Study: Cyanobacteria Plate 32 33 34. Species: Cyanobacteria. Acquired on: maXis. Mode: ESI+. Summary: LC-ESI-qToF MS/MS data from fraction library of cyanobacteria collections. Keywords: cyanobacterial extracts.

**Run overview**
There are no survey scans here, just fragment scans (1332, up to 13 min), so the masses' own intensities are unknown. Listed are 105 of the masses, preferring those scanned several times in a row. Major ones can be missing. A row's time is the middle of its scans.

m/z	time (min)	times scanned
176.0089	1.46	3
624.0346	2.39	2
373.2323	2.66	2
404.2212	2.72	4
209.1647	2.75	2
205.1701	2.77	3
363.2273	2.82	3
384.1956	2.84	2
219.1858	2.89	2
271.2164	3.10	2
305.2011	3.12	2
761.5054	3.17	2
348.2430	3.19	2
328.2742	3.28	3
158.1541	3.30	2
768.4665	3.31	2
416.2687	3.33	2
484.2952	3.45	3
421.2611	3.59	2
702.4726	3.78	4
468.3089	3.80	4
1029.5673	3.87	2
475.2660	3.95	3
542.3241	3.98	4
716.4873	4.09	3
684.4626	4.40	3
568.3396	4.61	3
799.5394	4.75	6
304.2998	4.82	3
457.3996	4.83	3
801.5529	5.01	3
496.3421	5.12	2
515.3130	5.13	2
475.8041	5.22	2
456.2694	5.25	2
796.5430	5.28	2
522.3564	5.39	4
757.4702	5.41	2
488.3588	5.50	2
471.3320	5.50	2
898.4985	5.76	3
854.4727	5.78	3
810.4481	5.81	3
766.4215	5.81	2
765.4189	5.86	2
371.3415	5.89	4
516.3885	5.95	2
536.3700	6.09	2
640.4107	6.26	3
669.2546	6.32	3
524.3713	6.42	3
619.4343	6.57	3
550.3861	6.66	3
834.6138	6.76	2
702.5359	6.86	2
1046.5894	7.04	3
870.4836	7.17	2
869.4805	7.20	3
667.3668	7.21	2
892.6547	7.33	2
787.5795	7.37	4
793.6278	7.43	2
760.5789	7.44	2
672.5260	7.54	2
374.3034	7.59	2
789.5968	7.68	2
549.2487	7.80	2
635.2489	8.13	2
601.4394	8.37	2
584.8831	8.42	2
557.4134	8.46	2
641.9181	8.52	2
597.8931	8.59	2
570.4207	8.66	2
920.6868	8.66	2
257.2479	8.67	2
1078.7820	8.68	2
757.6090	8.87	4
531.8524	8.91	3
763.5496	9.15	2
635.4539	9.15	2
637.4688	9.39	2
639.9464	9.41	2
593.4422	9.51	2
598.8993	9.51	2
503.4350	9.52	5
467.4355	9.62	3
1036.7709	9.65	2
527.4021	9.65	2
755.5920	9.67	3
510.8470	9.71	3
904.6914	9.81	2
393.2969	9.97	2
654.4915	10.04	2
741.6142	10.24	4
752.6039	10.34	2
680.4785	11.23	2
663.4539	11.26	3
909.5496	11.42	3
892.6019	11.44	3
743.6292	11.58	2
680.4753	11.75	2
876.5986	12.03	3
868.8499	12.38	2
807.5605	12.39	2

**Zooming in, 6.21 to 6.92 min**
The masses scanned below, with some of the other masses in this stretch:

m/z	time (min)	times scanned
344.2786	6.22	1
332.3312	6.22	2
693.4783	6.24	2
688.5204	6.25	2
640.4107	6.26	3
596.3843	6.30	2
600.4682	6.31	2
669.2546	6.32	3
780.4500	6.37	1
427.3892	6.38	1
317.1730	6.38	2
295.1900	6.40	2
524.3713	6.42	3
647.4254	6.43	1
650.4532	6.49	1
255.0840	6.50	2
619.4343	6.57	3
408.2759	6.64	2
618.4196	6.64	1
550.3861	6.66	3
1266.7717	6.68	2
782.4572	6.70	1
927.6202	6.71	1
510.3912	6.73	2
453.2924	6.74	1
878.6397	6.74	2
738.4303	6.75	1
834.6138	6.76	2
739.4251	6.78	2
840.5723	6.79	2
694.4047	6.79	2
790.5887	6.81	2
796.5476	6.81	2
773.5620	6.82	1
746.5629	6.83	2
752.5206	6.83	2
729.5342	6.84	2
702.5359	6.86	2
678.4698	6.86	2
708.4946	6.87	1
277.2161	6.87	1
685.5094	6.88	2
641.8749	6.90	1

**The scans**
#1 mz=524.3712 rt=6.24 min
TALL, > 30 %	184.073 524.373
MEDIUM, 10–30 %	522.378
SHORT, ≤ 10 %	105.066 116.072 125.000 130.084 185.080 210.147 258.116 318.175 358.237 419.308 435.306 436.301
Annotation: Composition C26H55NO7P+; not identified further. This scan alone may not settle the call. (p = 0.98).
Peaks: 524.373 C26H55NO7P+ precursor | 184.073 C5H15NO4P+ | 125.000 C2H6O4P+

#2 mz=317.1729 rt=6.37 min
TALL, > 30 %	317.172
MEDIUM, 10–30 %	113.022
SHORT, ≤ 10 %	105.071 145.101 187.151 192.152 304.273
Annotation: Best ion formula, uncertain: C17H26NaO4+.

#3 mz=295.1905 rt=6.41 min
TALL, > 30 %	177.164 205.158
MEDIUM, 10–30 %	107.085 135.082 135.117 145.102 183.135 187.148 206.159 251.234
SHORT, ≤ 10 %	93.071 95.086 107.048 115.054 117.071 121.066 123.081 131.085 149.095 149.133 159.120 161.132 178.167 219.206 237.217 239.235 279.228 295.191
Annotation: Best ion formula, uncertain: C17H27O4+. This ion alone may not settle the call. (p = 0.73).
Peaks: 295.191 C17H27O4+ precursor | 205.158 C14H21O+ (loss of C3H6O3) | 187.148 C14H19+ | 177.164 C13H21+ | 161.132 C12H17+ | 149.133 C11H17+ | 145.102 C11H13+ | 135.117 C10H15+ | 131.085 C10H11+ | 123.081 C8H11O+ | 115.054 C9H7+ | 107.085 C8H11+ | 95.086 C7H11+

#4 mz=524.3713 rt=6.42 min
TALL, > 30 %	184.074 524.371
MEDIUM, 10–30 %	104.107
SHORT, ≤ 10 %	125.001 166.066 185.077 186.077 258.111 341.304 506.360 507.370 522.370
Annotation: Lipid: LPC 18:0 (C26H54NO7P, [M+H]+).
Peaks: 524.371 C26H55NO7P+ precursor | 506.360 C26H53NO6P+ (loss of H2O) | 184.074 C5H15NO4P+ | 125.001 C2H6O4P+ | 104.107 C5H14NO+

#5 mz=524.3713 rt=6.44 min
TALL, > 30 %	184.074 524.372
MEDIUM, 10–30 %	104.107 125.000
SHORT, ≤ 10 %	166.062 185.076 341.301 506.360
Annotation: LPC 18:0, C26H54NO7P, [M+H]+; lysophosphatidylcholine by its class-specific fragments.
Peaks: 524.372 C26H55NO7P+ precursor | 506.360 C26H53NO6P+ (loss of H2O) | 184.074 C5H15NO4P+ | 125.000 C2H6O4P+ | 104.107 C5H14NO+

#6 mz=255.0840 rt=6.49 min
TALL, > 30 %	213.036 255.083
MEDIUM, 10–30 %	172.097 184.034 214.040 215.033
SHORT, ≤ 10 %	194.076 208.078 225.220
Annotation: [M+H]+ of C16H14OS, probably 2-Isopropylthioxanthone, CC(C)c1ccc2sc3ccccc3c(=O)c2c1.

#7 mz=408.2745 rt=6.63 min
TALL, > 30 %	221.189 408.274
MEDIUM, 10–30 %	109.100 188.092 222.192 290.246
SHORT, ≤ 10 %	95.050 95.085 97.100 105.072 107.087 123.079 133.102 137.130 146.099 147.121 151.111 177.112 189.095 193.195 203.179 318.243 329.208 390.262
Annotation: Best ion formula, uncertain: C23H38NO5+. (p = 0.51).
Peaks: 408.274 C23H38NO5+ precursor | 318.243 C20H32NO2+ (loss of C3H6O3) | 221.189 C15H25O+ | 203.179 C15H23+ | 193.195 C14H25+ | 188.092 C8H14NO4+ | 95.085 C7H11+

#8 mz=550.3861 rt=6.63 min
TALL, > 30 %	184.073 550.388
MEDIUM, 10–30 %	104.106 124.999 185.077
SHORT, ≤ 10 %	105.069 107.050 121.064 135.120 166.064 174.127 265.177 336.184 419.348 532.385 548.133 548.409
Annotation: Level 3: LPC 20:1 | C28H56NO7P | [M+H]+.
Peaks: 550.388 C28H57NO7P+ precursor | 184.073 C5H15NO4P+ | 166.064 C5H13NO3P+ | 124.999 C2H6O4P+ | 121.064 C8H9O+ | 104.106 C5H14NO+

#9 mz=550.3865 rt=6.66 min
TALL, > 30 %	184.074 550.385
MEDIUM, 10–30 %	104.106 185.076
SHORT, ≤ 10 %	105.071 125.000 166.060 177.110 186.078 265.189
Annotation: lysophosphatidylcholine; LPC 20:1; C28H56NO7P; [M+H]+. The chain is known only by its carbons and double bonds.
Peaks: 550.385 C28H57NO7P+ precursor | 184.074 C5H15NO4P+ | 125.000 C2H6O4P+ | 105.071 C8H9+

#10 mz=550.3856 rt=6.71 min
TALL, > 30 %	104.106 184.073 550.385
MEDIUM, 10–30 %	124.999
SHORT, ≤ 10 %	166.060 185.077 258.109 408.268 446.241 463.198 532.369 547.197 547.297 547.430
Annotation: Level 3: LPC 20:1 | C28H56NO7P | [M+H]+. The chain is known only by its carbons and double bonds.
Peaks: 550.385 C28H57NO7P+ precursor | 258.109 C8H21NO6P+ | 184.073 C5H15NO4P+

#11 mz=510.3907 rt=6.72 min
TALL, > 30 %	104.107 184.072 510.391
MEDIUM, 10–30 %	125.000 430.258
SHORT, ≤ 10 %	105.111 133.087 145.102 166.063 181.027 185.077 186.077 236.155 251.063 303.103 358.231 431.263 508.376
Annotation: Probably LPC O-18:0, C26H56NO6P, as [M+H]+. (p = 0.72).
Peaks: 510.391 C26H57NO6P+ precursor | 184.072 C5H15NO4P+ | 181.027 C5H10O5P+ | 166.063 C5H13NO3P+ | 145.102 C11H13+ | 125.000 C2H6O4P+ | 104.107 C5H14NO+

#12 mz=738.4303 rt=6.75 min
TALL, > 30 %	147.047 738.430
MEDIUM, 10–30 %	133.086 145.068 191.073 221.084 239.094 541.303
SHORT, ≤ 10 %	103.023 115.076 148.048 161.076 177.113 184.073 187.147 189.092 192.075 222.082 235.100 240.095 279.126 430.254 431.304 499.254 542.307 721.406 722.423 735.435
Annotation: By mass alone: 133.086 C6H13O3+, 115.076 C6H11O2+. Possible markers: 133.086 (polyethylene glycol unit). No formula scored well. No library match.

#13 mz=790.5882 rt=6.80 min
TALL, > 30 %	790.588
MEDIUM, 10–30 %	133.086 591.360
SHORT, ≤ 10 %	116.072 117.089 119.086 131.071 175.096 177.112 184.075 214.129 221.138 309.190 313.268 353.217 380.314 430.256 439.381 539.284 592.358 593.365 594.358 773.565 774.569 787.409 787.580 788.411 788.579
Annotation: Best ion formula, uncertain: C39H84NO14+. This spectrum alone may not be enough to confirm it. (p = 0.61).
Peaks: 790.588 C39H84NO14+ precursor | 773.565 C39H81O14+ (loss of NH3) | 591.360 C26H55O14+ | 353.217 C16H33O8+ | 309.190 C14H29O7+ | 221.138 C10H21O5+ | 184.075 C12H10NO+ | 177.112 C8H17O4+ | 175.096 C8H15O4+ | 133.086 C6H13O3+ | 119.086 C9H11+
Possible structures for C39H80O14 [M+NH4]+ (probability): CCCCCCCCCCCCCOCCOCCOCCOCCOCCOCCOCCOCCOCCOCCOCCOCCOCCO, p=22% | CC(C)CCCCCCCCCCOCCOCCOCCOCCOCCOCCOCCOCCOCCOCCOCCOCCOCCO, p=3% | something else, p=75%

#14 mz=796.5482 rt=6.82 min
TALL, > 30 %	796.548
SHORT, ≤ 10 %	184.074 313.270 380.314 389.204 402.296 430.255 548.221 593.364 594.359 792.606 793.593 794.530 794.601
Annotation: Best ion formula, uncertain: C44H79NO9P+.

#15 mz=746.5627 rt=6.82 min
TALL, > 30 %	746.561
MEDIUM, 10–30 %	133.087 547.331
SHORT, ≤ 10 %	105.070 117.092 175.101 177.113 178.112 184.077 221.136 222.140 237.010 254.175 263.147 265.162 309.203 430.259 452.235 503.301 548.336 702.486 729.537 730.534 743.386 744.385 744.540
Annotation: Best ion formula, uncertain: C37H80NO13+. This scan alone may not settle the call. (p = 0.70).
Peaks: 746.561 C37H80NO13+ precursor | 730.534 C36H76NO13+ (loss of CH4) | 729.537 C37H77O13+ (loss of NH3) | 547.331 C24H51O13+ | 254.175 C14H24NO3+ | 222.140 C17H18+• | 133.087 C6H13O3+ | 117.092 C6H13O2+ | 105.070 C8H9+
Possible structures for C37H76O13 [M+NH4]+ (probability): CCCCCCCCCCCCCOCCOCCOCCOCCOCCOCCOCCOCCOCCOCCOCCOCCO, p=7% | CC(C)CCCCCCCCCCOCCOCCOCCOCCOCCOCCOCCOCCOCCOCCOCCOCCO, p=3% | something else, p=90%

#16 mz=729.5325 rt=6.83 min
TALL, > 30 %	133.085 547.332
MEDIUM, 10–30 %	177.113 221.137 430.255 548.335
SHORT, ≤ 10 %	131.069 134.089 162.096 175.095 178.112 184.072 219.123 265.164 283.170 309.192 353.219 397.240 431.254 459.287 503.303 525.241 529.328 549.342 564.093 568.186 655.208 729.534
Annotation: Best ion formula, uncertain: C37H77O13+. This ion alone may not settle the call. (p = 0.60).
Peaks: 729.534 C37H77O13+ precursor | 547.332 C24H51O13+ | 309.192 C14H29O7+ | 265.164 C12H25O6+ | 177.113 C8H17O4+ | 133.085 C6H13O3+ | 131.069 C6H11O3+

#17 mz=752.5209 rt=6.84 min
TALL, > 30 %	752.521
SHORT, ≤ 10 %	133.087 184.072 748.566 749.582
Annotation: Best ion formula, uncertain: C40H76NNaO8P+. This scan alone may not settle the call.

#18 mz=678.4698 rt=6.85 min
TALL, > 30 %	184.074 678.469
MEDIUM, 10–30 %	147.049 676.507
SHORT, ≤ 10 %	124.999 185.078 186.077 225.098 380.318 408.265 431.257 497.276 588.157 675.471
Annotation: A weak lead: PC 27:1;O, C35H68NO9P, [M+H]+. (p = 0.68).
Peaks: 678.469 C35H69NO9P+ precursor | 431.257 C22H40O6P+ | 184.074 C5H15NO4P+

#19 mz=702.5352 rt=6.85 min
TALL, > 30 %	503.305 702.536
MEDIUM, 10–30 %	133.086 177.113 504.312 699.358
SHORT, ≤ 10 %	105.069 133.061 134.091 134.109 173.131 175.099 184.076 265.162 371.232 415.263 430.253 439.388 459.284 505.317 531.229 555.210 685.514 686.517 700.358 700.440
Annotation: Best ion formula, uncertain: C35H76NO12+. This scan alone may not settle the call. (p = 0.86).
Peaks: 702.536 C35H76NO12+ precursor | 503.305 C22H47O12+ | 184.076 C12H10NO+ | 177.113 C8H17O4+ | 133.086 C6H13O3+

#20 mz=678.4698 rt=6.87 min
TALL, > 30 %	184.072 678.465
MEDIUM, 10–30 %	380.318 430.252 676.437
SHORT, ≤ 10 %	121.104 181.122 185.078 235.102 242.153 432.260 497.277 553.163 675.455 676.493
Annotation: Composition C35H69NO9P+; not identified further. This scan alone may not settle the call. (p = 0.95).
Peaks: 678.465 C35H69NO9P+ precursor | 181.122 C11H17O2+

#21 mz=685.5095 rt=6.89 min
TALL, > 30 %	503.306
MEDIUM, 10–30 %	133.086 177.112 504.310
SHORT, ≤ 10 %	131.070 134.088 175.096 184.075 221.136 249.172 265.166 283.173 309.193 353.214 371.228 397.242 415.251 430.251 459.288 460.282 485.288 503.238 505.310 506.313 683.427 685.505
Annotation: Best ion formula, uncertain: C35H73O12+. This ion alone may not settle the call. (p = 0.90).
Peaks: 503.306 C22H47O12+ | 265.166 C12H25O6+ | 177.112 C8H17O4+ | 133.086 C6H13O3+

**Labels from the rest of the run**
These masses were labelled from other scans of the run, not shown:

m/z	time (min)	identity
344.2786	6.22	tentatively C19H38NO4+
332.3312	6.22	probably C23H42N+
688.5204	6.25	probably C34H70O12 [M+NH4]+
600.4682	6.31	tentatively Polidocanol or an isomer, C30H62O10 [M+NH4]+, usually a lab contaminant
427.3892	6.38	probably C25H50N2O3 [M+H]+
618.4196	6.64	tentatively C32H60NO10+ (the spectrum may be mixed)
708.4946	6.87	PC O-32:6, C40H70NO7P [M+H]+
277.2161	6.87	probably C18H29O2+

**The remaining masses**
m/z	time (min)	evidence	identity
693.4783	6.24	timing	probably [M+Na]+ of the molecule that gives 688.5204 (C34H70O12)
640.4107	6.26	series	probably a PEG-type polymer or detergent, one of a series 44.026 Da apart in neutral mass
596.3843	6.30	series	probably a PEG-type polymer or detergent, one of a series 44.026 Da apart in neutral mass
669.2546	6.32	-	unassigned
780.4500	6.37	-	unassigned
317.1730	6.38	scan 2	tentatively C17H26NaO4+
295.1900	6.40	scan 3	tentatively C17H27O4+
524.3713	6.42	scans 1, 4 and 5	LPC 18:0, C26H54NO7P [M+H]+
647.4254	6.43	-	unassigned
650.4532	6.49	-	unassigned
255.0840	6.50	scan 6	likely 2-Isopropylthioxanthone, C16H14OS [M+H]+, usually a lab contaminant
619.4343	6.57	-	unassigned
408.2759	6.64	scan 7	tentatively C23H38NO5+
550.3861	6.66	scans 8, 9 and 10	LPC 20:1, C28H56NO7P [M+H]+
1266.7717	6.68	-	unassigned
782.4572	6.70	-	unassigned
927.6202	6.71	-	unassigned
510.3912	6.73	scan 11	likely LPC O-18:0, C26H56NO6P [M+H]+
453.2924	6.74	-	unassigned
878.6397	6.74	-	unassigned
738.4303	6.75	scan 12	unassigned
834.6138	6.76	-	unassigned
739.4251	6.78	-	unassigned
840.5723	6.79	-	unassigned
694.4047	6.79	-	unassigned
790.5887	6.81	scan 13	tentatively C39H84NO14+
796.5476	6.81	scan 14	tentatively C44H79NO9P+
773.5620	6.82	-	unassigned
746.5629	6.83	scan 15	tentatively C37H80NO13+
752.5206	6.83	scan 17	tentatively C40H76NNaO8P+
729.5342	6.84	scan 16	tentatively C37H77O13+
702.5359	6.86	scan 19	tentatively C35H76NO12+
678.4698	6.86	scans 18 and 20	tentatively PC 27:1;O, C35H68NO9P [M+H]+
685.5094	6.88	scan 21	tentatively C35H73O12+
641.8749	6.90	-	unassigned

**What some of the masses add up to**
- At 6.25 min, 2 masses probably come from one molecule, C34H70O12: 688.5204 [M+NH4]+ and 693.4783 [M+Na]+.